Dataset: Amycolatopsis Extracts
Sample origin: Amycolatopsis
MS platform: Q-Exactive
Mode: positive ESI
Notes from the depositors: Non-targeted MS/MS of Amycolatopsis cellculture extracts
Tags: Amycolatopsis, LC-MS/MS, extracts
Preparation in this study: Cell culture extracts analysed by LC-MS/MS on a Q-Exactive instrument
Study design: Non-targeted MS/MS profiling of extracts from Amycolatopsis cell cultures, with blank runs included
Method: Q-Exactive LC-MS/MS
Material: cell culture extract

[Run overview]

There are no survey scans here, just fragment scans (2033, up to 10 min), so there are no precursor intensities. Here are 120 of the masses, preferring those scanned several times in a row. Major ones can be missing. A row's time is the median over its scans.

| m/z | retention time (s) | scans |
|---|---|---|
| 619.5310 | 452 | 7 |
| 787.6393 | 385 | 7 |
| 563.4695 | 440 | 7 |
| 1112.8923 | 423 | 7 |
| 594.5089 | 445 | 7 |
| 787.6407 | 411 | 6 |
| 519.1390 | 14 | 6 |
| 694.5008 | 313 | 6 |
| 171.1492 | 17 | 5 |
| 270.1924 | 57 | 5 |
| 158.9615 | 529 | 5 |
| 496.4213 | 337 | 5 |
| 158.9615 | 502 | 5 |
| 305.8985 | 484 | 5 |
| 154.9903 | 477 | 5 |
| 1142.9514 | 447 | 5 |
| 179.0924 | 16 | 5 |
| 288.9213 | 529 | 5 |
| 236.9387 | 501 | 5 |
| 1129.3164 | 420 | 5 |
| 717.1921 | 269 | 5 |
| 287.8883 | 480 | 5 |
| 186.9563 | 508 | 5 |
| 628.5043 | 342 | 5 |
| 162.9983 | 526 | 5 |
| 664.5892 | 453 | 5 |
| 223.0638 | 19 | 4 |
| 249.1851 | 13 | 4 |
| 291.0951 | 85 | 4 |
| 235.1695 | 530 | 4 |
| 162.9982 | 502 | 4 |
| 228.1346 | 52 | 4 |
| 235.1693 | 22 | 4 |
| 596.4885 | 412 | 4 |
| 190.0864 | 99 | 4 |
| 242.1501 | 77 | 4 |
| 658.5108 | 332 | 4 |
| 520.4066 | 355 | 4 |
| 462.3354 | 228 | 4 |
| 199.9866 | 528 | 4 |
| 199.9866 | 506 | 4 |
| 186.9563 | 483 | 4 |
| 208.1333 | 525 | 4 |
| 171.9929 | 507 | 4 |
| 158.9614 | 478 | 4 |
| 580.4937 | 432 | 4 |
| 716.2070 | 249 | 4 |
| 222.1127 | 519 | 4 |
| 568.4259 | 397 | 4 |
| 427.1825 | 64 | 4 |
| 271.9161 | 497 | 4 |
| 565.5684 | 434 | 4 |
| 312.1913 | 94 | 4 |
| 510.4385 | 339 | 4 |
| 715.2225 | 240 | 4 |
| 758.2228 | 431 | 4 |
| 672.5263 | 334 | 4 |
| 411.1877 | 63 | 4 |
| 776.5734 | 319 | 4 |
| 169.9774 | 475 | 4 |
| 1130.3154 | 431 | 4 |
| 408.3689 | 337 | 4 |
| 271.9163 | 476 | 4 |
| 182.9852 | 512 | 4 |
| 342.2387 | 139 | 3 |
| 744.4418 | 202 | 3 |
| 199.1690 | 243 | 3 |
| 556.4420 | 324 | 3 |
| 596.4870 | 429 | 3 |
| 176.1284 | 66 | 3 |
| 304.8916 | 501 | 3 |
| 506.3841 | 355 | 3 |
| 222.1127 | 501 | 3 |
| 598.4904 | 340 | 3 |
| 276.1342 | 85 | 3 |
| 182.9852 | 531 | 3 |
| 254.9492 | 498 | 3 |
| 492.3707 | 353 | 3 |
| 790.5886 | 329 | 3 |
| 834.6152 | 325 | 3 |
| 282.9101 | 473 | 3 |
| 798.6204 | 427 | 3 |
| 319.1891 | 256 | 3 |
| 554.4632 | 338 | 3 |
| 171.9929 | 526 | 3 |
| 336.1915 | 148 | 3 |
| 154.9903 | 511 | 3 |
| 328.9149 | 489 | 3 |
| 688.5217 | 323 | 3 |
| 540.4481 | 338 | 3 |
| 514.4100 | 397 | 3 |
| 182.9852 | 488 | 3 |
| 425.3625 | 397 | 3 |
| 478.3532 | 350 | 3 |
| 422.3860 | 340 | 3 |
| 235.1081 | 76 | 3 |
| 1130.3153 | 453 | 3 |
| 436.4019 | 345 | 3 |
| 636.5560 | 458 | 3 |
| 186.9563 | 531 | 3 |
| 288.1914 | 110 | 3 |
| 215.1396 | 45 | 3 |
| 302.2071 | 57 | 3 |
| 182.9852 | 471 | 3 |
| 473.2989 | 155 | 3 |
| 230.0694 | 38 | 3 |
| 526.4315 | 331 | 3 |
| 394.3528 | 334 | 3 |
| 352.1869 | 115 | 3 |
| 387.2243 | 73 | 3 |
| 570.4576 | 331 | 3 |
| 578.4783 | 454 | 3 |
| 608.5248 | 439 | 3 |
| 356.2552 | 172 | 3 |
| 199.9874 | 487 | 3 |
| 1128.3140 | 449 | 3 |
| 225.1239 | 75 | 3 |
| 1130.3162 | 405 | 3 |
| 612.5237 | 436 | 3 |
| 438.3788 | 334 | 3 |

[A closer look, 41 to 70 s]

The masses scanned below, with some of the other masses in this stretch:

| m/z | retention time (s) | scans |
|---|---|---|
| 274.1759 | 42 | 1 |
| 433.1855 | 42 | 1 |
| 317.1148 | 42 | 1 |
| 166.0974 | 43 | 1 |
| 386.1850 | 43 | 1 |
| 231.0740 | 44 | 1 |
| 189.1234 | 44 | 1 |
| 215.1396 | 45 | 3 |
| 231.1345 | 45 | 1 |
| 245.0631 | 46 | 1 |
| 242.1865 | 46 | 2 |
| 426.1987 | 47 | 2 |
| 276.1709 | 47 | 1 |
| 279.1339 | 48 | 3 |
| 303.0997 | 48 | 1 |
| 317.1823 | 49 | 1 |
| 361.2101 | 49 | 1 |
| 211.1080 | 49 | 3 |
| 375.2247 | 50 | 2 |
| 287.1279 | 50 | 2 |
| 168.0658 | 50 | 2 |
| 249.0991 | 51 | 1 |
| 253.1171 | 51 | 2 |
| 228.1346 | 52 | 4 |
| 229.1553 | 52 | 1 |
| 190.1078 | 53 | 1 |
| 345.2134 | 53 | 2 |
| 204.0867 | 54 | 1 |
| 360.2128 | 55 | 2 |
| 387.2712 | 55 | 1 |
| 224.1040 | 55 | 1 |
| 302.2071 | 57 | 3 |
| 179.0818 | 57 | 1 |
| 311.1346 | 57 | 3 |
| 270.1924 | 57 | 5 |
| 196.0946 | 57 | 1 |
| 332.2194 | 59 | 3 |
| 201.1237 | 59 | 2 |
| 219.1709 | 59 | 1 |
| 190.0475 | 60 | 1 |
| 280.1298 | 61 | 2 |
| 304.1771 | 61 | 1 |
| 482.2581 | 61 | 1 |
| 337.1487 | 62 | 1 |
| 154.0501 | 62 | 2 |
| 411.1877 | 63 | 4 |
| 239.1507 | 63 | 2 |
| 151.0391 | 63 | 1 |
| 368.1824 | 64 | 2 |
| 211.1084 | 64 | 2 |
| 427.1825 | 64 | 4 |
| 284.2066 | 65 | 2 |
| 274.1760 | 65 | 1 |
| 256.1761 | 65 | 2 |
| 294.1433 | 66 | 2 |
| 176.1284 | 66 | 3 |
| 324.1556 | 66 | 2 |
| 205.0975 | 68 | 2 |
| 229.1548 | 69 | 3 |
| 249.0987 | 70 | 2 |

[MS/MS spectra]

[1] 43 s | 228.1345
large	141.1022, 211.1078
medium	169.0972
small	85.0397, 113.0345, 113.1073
Ion C10H18N3O3+, likely [M+H]+ of C10H17N3O3; structure open.
Peak assignments: 85.0397: C3H5N2O+ (loss of C7H13NO2); 113.0345: C4H5N2O2+ (loss of C6H13NO); 113.1073: C6H13N2+ (loss of C4H5NO3); 141.1022: C7H13N2O+ (loss of C3H5NO2); 169.0972: C8H13N2O2+ (loss of C2H5NO); 211.1078: C10H15N2O3+ (loss of NH3)
Candidates for C10H17N3O3 [M+H]+, with the chance of each: Cordycedipeptide A, CCC(C)C1NC(=O)C(CC(N)=O)NC1=O (0.39); CC(C)CC1NC(=O)C(CC(N)=O)NC1=O (0.20); not listed (0.41)

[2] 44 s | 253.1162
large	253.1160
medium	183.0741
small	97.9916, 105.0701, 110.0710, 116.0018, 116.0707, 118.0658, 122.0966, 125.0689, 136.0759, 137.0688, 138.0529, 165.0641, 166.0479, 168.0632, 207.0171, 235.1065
Ion formula probably C10H18N2NaO4+.
Peak assignments: 105.0701: C8H9+; 116.0707: C5H10NO2+ (loss of C5H8NNaO2); 118.0658: C8H8N+; 122.0966: C8H12N+ (loss of C2H6NNaO4); 125.0689: C4H10N2NaO+ (loss of C6H8O3); 136.0759: C8H10NO+; 137.0688: C5H10N2NaO+ (loss of C5H8O3); 138.0529: C5H9NNaO2+ (loss of C5H9NO2); 165.0641: C6H10N2NaO2+ (loss of C4H8O2); 166.0479: C6H9NNaO3+ (loss of C4H9NO); 168.0632: C6H11NNaO3+ (loss of C4H7NO); 183.0741: C6H12N2NaO3+ (loss of C4H6O); 235.1065: C10H16N2NaO3+ (loss of H2O); 253.1160: C10H18N2NaO4+ (precursor)

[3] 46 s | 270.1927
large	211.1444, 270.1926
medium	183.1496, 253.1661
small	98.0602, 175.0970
Tentatively cyclo(L-Leu-Arg), CC(C)CC1NC(=O)C(CCCNC(=N)N)NC1=O or a related isomer (C12H23N5O2, [M+H]+).
Peak assignments: 98.0602: C5H8NO+ (loss of C7H16N4O); 175.0970: C9H11N4+; 183.1496: C10H19N2O+ (loss of C2H5N3O); 211.1444: C11H19N2O2+ (loss of CH5N3); 253.1661: C12H21N4O2+ (loss of NH3); 270.1926: C12H24N5O2+ (precursor)
Candidates for C12H23N5O2 [M+H]+, with the chance of each: cyclo(L-Leu-Arg), CC(C)CC1NC(=O)C(CCCNC(=N)N)NC1=O (0.36); CCC(C)C1NC(=O)C(CCCNC(=N)N)NC1=O (in silico) (0.08); not listed (0.56)

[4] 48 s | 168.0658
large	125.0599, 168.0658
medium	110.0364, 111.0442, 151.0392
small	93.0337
The ion is C8H10NO3+.
Peak assignments: 93.0337: C6H5O+ (loss of C2H5NO2); 110.0364: C6H6O2+•; 111.0442: C6H7O2+ (loss of C2H3NO); 125.0599: C7H9O2+ (loss of HNCO); 151.0392: C8H7O3+ (loss of NH3); 168.0658: C8H10NO3+ (precursor)

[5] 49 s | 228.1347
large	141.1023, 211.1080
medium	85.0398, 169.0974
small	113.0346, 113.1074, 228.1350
Ion C10H18N3O3+, likely [M+H]+ of C10H17N3O3; structure open.
Peak assignments: 85.0398: C3H5N2O+ (loss of C7H13NO2); 113.0346: C4H5N2O2+ (loss of C6H13NO); 113.1074: C6H13N2+ (loss of C4H5NO3); 141.1023: C7H13N2O+ (loss of C3H5NO2); 169.0974: C8H13N2O2+ (loss of C2H5NO); 211.1080: C10H15N2O3+ (loss of NH3); 228.1350: C10H18N3O3+ (precursor)
Candidates for C10H17N3O3 [M+H]+, with the chance of each: Cordycedipeptide A, CCC(C)C1NC(=O)C(CC(N)=O)NC1=O (0.39); CC(C)CC1NC(=O)C(CC(N)=O)NC1=O (0.20); not listed (0.41)

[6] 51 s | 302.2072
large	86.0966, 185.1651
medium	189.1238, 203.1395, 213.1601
Ion C14H28N3O4+, likely [M+H]+ of C14H27N3O4; structure open.
Peak assignments: 86.0966: C5H12N+; 185.1651: C10H21N2O+ (loss of C4H7NO3); 189.1238: C8H17N2O3+ (loss of C6H11NO); 203.1395: C9H19N2O3+ (loss of C5H9NO); 213.1601: C11H21N2O2+ (loss of C3H7NO2)

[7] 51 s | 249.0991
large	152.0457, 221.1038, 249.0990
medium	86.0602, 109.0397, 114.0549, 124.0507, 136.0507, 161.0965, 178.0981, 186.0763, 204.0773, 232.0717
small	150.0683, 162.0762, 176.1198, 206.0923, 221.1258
Neutral losses: NH3 to 232.0717, CO to 221.1038, CH3NO to 204.0773. Low-mass fragments fit 114.0549 C5H8NO2+, 109.0397 C5H5N2O+, 86.0602 C4H8NO+. No formula scored well. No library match.

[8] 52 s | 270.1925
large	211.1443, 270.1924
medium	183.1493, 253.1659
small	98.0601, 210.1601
The ion is C12H24N5O2+.
Peak assignments: 98.0601: C5H8NO+ (loss of C7H16N4O); 183.1493: C10H19N2O+ (loss of C2H5N3O); 211.1443: C11H19N2O2+ (loss of CH5N3); 253.1659: C12H21N4O2+ (loss of NH3); 270.1924: C12H24N5O2+ (precursor)

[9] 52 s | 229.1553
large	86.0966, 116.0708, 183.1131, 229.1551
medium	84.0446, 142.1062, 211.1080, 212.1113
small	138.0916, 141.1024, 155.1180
Ion C11H21N2O3+, likely [M+H]+ of C11H20N2O3; structure open. Likely class: Carboxylic acids and derivatives.
Peak assignments: 84.0446: C4H6NO+ (loss of C7H15NO2); 86.0966: C5H12N+ (loss of C6H9NO3); 116.0708: C5H10NO2+ (loss of C6H11NO); 138.0916: C8H12NO+ (loss of C3H9NO2); 141.1024: C7H13N2O+ (loss of C4H8O2); 155.1180: C8H15N2O+ (loss of C3H6O2); 183.1131: C9H15N2O2+ (loss of C2H6O); 229.1551: C11H21N2O3+ (precursor)

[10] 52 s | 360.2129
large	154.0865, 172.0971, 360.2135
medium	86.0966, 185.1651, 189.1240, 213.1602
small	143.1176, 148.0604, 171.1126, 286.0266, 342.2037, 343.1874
Ion formula probably C16H30N3O6+.
Peak assignments: 86.0966: C5H12N+; 143.1176: C7H15N2O+; 148.0604: C5H10NO4+; 154.0865: C8H12NO2+; 171.1126: C8H15N2O2+ (loss of C8H15NO4); 172.0971: C8H14NO3+ (loss of C8H16N2O3); 185.1651: C10H21N2O+ (loss of C6H9NO5); 189.1240: C8H17N2O3+ (loss of C8H13NO3); 213.1602: C11H21N2O2+ (loss of C5H9NO4); 342.2037: C16H28N3O5+ (loss of H2O); 343.1874: C16H27N2O6+ (loss of NH3); 360.2135: C16H30N3O6+ (precursor)

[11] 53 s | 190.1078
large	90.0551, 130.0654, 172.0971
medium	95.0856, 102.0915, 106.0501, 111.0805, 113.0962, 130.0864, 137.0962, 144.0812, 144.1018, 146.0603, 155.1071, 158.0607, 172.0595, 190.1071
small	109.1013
The ion is C8H16NO4+.
Peak assignments: 90.0551: C3H8NO2+ (loss of C5H8O2); 95.0856: C7H11+ (loss of CH5NO4); 102.0915: C5H12NO+ (loss of C3H4O3); 106.0501: C3H8NO3+ (loss of C5H8O); 111.0805: C7H11O+ (loss of CH5NO3); 113.0962: C7H13O+ (loss of CH3NO3); 130.0864: C6H12NO2+ (loss of C2H4O2); 144.1018: C7H14NO2+ (loss of CH2O2); 172.0971: C8H14NO3+ (loss of H2O); 190.1071: C8H16NO4+ (precursor)

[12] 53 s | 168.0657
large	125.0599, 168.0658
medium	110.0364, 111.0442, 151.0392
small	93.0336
The ion is C8H10NO3+. Likely class: Phenols.
Peak assignments: 93.0336: C6H5O+ (loss of C2H5NO2); 110.0364: C6H6O2+•; 111.0442: C6H7O2+ (loss of C2H3NO); 125.0599: C7H9O2+ (loss of HNCO); 151.0392: C8H7O3+ (loss of NH3); 168.0658: C8H10NO3+ (precursor)

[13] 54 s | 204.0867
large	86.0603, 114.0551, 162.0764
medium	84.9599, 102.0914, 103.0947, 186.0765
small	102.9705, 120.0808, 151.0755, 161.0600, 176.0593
The ion is C8H14NO5+.
Peak assignments: 86.0603: C4H8NO+ (loss of C4H6O4); 102.0914: C5H12NO+ (loss of C3H2O4); 114.0551: C5H8NO2+ (loss of C3H6O3); 162.0764: C6H12NO4+ (loss of C2H2O); 186.0765: C8H12NO4+ (loss of H2O)

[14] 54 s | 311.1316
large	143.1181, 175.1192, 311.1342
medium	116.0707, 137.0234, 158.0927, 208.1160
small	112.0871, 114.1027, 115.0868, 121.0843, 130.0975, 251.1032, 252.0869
Low-mass fragments fit 116.0707 C5H10NO2+, 115.0868 C5H11N2O+. No formula scored well. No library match.

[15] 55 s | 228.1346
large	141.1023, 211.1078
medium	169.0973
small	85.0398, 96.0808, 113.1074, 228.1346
Ion C10H18N3O3+, likely [M+H]+ of C10H17N3O3; structure open. Likely class: Carboxylic acids and derivatives.
Peak assignments: 85.0398: C3H5N2O+ (loss of C7H13NO2); 113.1074: C6H13N2+ (loss of C4H5NO3); 141.1023: C7H13N2O+ (loss of C3H5NO2); 169.0973: C8H13N2O2+ (loss of C2H5NO); 211.1078: C10H15N2O3+ (loss of NH3); 228.1346: C10H18N3O3+ (precursor)
Candidates for C10H17N3O3 [M+H]+, with the chance of each: Cordycedipeptide A, CCC(C)C1NC(=O)C(CC(N)=O)NC1=O (0.39); CC(C)CC1NC(=O)C(CC(N)=O)NC1=O (0.20); not listed (0.41)

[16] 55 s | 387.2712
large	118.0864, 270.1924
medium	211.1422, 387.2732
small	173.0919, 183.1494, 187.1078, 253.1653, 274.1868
Ion formula probably C17H35N6O4+.
Peak assignments: 118.0864: C5H12NO2+; 173.0919: C7H13N2O3+; 187.1078: C8H15N2O3+; 211.1422: C9H17N5O+•; 253.1653: C12H21N4O2+ (loss of C5H14N2O2); 270.1924: C12H24N5O2+ (loss of C5H11NO2); 387.2732: C17H35N6O4+ (precursor)

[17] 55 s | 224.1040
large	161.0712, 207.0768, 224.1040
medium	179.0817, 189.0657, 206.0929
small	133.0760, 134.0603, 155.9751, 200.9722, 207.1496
Neutral losses: NH3 to 207.0768, H2O to 206.0929, CH3NO to 179.0817. Ranked ion formulas (unconfirmed): C10H14N3O3+ 0.85. Top candidate: [M+H]+ of C10H13N3O3. If C10H14N3O3+: fragment formulas: 207.0768 C10H11N2O3+, 206.0929 C10H12N3O2+, 189.0657 C10H9N2O2+, 179.0817 C9H11N2O2+, 161.0712 C9H9N2O+, 134.0603 C8H8NO+, 133.0760 C8H9N2+. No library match.

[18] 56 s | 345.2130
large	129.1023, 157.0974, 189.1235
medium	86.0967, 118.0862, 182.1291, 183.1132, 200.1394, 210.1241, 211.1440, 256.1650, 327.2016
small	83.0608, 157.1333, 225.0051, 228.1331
Ion C15H29N4O5+, likely [M+H]+ of C15H28N4O5; structure open.
Peak assignments: 86.0967: C5H12N+; 118.0862: C5H12NO2+; 129.1023: C6H13N2O+; 157.0974: C7H13N2O2+ (loss of C8H16N2O3); 157.1333: C8H17N2O+ (loss of C7H12N2O4); 182.1291: C9H16N3O+ (loss of C6H13NO4); 183.1132: C9H15N2O2+ (loss of C6H14N2O3); 189.1235: C8H17N2O3+ (loss of C7H12N2O2); 200.1394: C9H18N3O2+ (loss of C6H11NO3); 210.1241: C10H16N3O2+ (loss of C5H13NO3); 211.1440: C11H19N2O2+ (loss of C4H10N2O3); 256.1650: C12H22N3O3+ (loss of C3H7NO2); 327.2016: C15H27N4O4+ (loss of H2O)
Candidates for C15H28N4O5 [M+H]+, with the chance of each: CC(NC(=O)C(NC(=O)CN)C(C)C)C(=O)NC(C(=O)O)C(C)C (in silico) (0.15); not listed (0.85)

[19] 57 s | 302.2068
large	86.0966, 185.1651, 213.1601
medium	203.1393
Ion C14H28N3O4+, likely [M+H]+ of C14H27N3O4; structure open.
Peak assignments: 86.0966: C5H12N+; 185.1651: C10H21N2O+ (loss of C4H7NO3); 203.1393: C9H19N2O3+ (loss of C5H9NO); 213.1601: C11H21N2O2+ (loss of C3H7NO2)

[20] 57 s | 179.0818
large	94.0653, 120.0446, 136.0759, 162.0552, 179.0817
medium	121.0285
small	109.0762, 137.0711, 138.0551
The ion is C9H11N2O2+. Likely class: Benzene and substituted derivatives.
Peak assignments: 94.0653: C6H8N+ (loss of C3H3NO2); 120.0446: C7H6NO+ (loss of C2H5NO); 121.0285: C7H5O2+ (loss of C2H6N2); 136.0759: C8H10NO+ (loss of HNCO); 138.0551: C7H8NO2+ (loss of C2H3N); 162.0552: C9H8NO2+ (loss of NH3); 179.0817: C9H11N2O2+ (precursor)

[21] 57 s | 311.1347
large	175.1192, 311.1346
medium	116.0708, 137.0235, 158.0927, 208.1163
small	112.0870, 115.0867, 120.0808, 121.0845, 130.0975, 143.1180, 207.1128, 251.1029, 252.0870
Ion C13H19N4O5+, likely [M+H]+ of C13H18N4O5; structure open. Likely class: Carboxylic acids and derivatives.
Peak assignments: 115.0867: C5H11N2O+ (loss of C8H8N2O4); 116.0708: C5H10NO2+ (loss of C8H9N3O3); 120.0808: C8H10N+ (loss of C5H9N3O5); 130.0975: C5H12N3O+ (loss of C8H7NO4); 137.0235: C7H5O3+ (loss of C6H14N4O2); 143.1180: C7H15N2O+ (loss of C6H4N2O4); 158.0927: C6H12N3O2+ (loss of C7H7NO3); 175.1192: C6H15N4O2+ (loss of C7H4O3); 251.1029: C12H15N2O4+ (loss of CH4N2O); 252.0870: C12H14NO5+ (loss of CH5N3); 311.1346: C13H19N4O5+ (precursor)

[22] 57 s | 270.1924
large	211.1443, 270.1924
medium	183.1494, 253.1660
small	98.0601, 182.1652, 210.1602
The ion is C12H24N5O2+.
Peak assignments: 98.0601: C5H8NO+ (loss of C7H16N4O); 183.1494: C10H19N2O+ (loss of C2H5N3O); 211.1443: C11H19N2O2+ (loss of CH5N3); 253.1660: C12H21N4O2+ (loss of NH3); 270.1924: C12H24N5O2+ (precursor)

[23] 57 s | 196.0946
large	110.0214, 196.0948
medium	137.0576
Ion C8H15NNaO3+, likely [M+Na]+ of C8H15NO3; structure open.
Peak assignments: 110.0214: C3H5NNaO2+ (loss of C5H10O); 137.0576: C6H10NaO2+ (loss of C2H5NO); 196.0948: C8H15NNaO3+ (precursor)
Candidates for C8H15NO3 [M+Na]+, with the chance of each: N-acetyl-l-leucine, CC(=O)NC(CC(C)C)C(=O)O (0.34); not listed (0.66)

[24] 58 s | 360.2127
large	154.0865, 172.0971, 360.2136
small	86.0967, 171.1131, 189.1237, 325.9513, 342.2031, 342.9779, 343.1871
Ion formula probably C16H30N3O6+.
Peak assignments: 86.0967: C5H12N+; 154.0865: C8H12NO2+; 171.1131: C8H15N2O2+ (loss of C8H15NO4); 172.0971: C8H14NO3+ (loss of C8H16N2O3); 189.1237: C8H17N2O3+ (loss of C8H13NO3); 342.2031: C16H28N3O5+ (loss of H2O); 343.1871: C16H27N2O6+ (loss of NH3); 360.2136: C16H30N3O6+ (precursor)

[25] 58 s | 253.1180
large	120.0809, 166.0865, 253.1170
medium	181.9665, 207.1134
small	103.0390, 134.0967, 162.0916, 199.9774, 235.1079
[M+H]+ of C12H16N2O4; probably Ser-phe, NC(CO)C(=O)NC(Cc1ccccc1)C(=O)O or a near isomer.
Peak assignments: 103.0390: C4H7O3+ (loss of C8H10N2O); 120.0809: C8H10N+ (loss of C4H7NO4); 134.0967: C9H12N+ (loss of C3H5NO4); 162.0916: C10H12NO+ (loss of C2H5NO3); 166.0865: C9H12NO2+ (loss of C3H5NO2); 207.1134: C11H15N2O2+ (loss of CH2O2); 235.1079: C12H15N2O3+ (loss of H2O); 253.1170: C12H17N2O4+ (precursor)

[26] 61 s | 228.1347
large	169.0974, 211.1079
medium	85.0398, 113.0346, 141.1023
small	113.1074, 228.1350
Ion C10H18N3O3+, likely [M+H]+ of C10H17N3O3; structure open.
Peak assignments: 85.0398: C3H5N2O+ (loss of C7H13NO2); 113.0346: C4H5N2O2+ (loss of C6H13NO); 113.1074: C6H13N2+ (loss of C4H5NO3); 141.1023: C7H13N2O+ (loss of C3H5NO2); 169.0974: C8H13N2O2+ (loss of C2H5NO); 211.1079: C10H15N2O3+ (loss of NH3); 228.1350: C10H18N3O3+ (precursor)
Candidates for C10H17N3O3 [M+H]+, with the chance of each: Cordycedipeptide A, CCC(C)C1NC(=O)C(CC(N)=O)NC1=O (0.39); CC(C)CC1NC(=O)C(CC(N)=O)NC1=O (0.20); not listed (0.41)

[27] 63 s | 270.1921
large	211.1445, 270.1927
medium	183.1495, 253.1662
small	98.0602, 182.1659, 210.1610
Tentatively cyclo(L-Leu-Arg), CC(C)CC1NC(=O)C(CCCNC(=N)N)NC1=O or a related isomer (C12H23N5O2, [M+H]+). Likely class: Carboxylic acids and derivatives.
Peak assignments: 98.0602: C5H8NO+ (loss of C7H16N4O); 183.1495: C10H19N2O+ (loss of C2H5N3O); 210.1610: C11H20N3O+ (loss of CH4N2O); 211.1445: C11H19N2O2+ (loss of CH5N3); 253.1662: C12H21N4O2+ (loss of NH3); 270.1927: C12H24N5O2+ (precursor)
Candidates for C12H23N5O2 [M+H]+, with the chance of each: cyclo(L-Leu-Arg), CC(C)CC1NC(=O)C(CCCNC(=N)N)NC1=O (0.36); CCC(C)C1NC(=O)C(CCCNC(=N)N)NC1=O (in silico) (0.08); not listed (0.56)

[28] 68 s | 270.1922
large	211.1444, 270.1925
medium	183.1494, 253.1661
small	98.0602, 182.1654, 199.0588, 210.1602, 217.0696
Tentatively cyclo(L-Leu-Arg), CC(C)CC1NC(=O)C(CCCNC(=N)N)NC1=O or a related isomer (C12H23N5O2, [M+H]+).
Peak assignments: 98.0602: C5H8NO+ (loss of C7H16N4O); 183.1494: C10H19N2O+ (loss of C2H5N3O); 210.1602: C11H20N3O+ (loss of CH4N2O); 211.1444: C11H19N2O2+ (loss of CH5N3); 253.1661: C12H21N4O2+ (loss of NH3); 270.1925: C12H24N5O2+ (precursor)
Candidates for C12H23N5O2 [M+H]+, with the chance of each: cyclo(L-Leu-Arg), CC(C)CC1NC(=O)C(CCCNC(=N)N)NC1=O (0.36); CCC(C)C1NC(=O)C(CCCNC(=N)N)NC1=O (in silico) (0.08); not listed (0.56)

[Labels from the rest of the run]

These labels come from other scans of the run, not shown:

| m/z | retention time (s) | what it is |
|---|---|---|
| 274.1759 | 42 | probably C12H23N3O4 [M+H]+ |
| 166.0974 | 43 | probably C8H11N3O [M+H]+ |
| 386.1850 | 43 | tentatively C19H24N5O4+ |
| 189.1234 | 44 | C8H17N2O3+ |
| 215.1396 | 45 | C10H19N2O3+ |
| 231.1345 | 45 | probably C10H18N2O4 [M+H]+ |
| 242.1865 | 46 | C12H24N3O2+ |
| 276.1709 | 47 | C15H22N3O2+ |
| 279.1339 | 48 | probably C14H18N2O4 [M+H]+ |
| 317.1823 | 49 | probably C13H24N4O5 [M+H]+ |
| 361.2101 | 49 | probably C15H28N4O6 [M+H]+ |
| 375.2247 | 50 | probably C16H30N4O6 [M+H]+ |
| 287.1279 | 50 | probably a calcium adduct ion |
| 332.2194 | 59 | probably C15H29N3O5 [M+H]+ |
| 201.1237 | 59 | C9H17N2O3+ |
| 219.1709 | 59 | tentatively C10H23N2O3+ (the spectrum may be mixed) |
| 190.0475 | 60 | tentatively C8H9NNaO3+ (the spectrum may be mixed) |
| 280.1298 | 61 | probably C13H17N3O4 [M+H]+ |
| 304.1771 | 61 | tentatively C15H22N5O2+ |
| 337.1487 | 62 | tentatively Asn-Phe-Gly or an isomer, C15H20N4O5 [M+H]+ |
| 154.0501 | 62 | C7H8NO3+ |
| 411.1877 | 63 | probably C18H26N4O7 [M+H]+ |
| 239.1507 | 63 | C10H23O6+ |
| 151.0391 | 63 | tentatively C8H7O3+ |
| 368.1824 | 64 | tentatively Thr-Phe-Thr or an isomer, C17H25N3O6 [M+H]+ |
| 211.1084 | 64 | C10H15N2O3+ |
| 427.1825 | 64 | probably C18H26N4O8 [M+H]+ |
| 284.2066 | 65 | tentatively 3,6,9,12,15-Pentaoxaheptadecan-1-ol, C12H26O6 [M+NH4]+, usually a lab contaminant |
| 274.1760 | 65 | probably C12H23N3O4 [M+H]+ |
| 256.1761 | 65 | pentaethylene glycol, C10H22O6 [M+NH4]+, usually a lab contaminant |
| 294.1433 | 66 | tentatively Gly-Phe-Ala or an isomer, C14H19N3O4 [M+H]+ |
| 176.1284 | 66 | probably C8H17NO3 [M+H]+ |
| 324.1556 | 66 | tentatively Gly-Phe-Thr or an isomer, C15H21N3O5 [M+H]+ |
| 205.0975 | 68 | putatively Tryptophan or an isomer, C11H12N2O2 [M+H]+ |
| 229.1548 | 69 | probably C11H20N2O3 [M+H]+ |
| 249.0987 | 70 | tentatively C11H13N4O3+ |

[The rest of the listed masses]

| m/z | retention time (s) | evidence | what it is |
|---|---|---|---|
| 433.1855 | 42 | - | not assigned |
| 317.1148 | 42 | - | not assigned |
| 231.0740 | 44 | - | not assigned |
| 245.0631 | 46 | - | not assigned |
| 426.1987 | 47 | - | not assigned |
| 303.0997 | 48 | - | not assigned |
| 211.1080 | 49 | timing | probably [M+H-NH3]+ of the molecule that gives 228.1346 (C10H17N3O3) |
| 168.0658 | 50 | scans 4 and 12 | C8H10NO3+ |
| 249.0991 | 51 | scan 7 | not assigned |
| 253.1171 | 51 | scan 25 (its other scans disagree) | likely Ser-phe or an isomer, C12H16N2O4 [M+H]+ |
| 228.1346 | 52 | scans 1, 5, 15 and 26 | probably C10H17N3O3 [M+H]+ |
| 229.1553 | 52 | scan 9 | probably C11H20N2O3 [M+H]+ |
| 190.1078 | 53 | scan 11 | C8H16NO4+ |
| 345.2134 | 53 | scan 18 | probably C15H28N4O5 [M+H]+ |
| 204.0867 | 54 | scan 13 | C8H14NO5+ |
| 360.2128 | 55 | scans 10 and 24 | tentatively C16H30N3O6+ |
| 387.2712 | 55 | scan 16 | tentatively C17H35N6O4+ |
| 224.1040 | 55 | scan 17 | not assigned |
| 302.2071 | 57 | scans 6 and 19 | probably C14H27N3O4 [M+H]+ |
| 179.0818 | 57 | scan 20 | C9H11N2O2+ |
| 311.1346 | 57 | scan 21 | probably C13H18N4O5 [M+H]+ |
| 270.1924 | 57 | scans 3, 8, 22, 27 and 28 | tentatively cyclo(L-Leu-Arg) or an isomer, C12H23N5O2 [M+H]+ |
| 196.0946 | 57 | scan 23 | probably C8H15NO3 [M+Na]+ |
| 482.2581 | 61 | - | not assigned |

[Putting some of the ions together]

- At 52 s, 2 masses probably come from one molecule, C10H17N3O3: 228.1346 [M+H]+ and 211.1080 [M+H-NH3]+.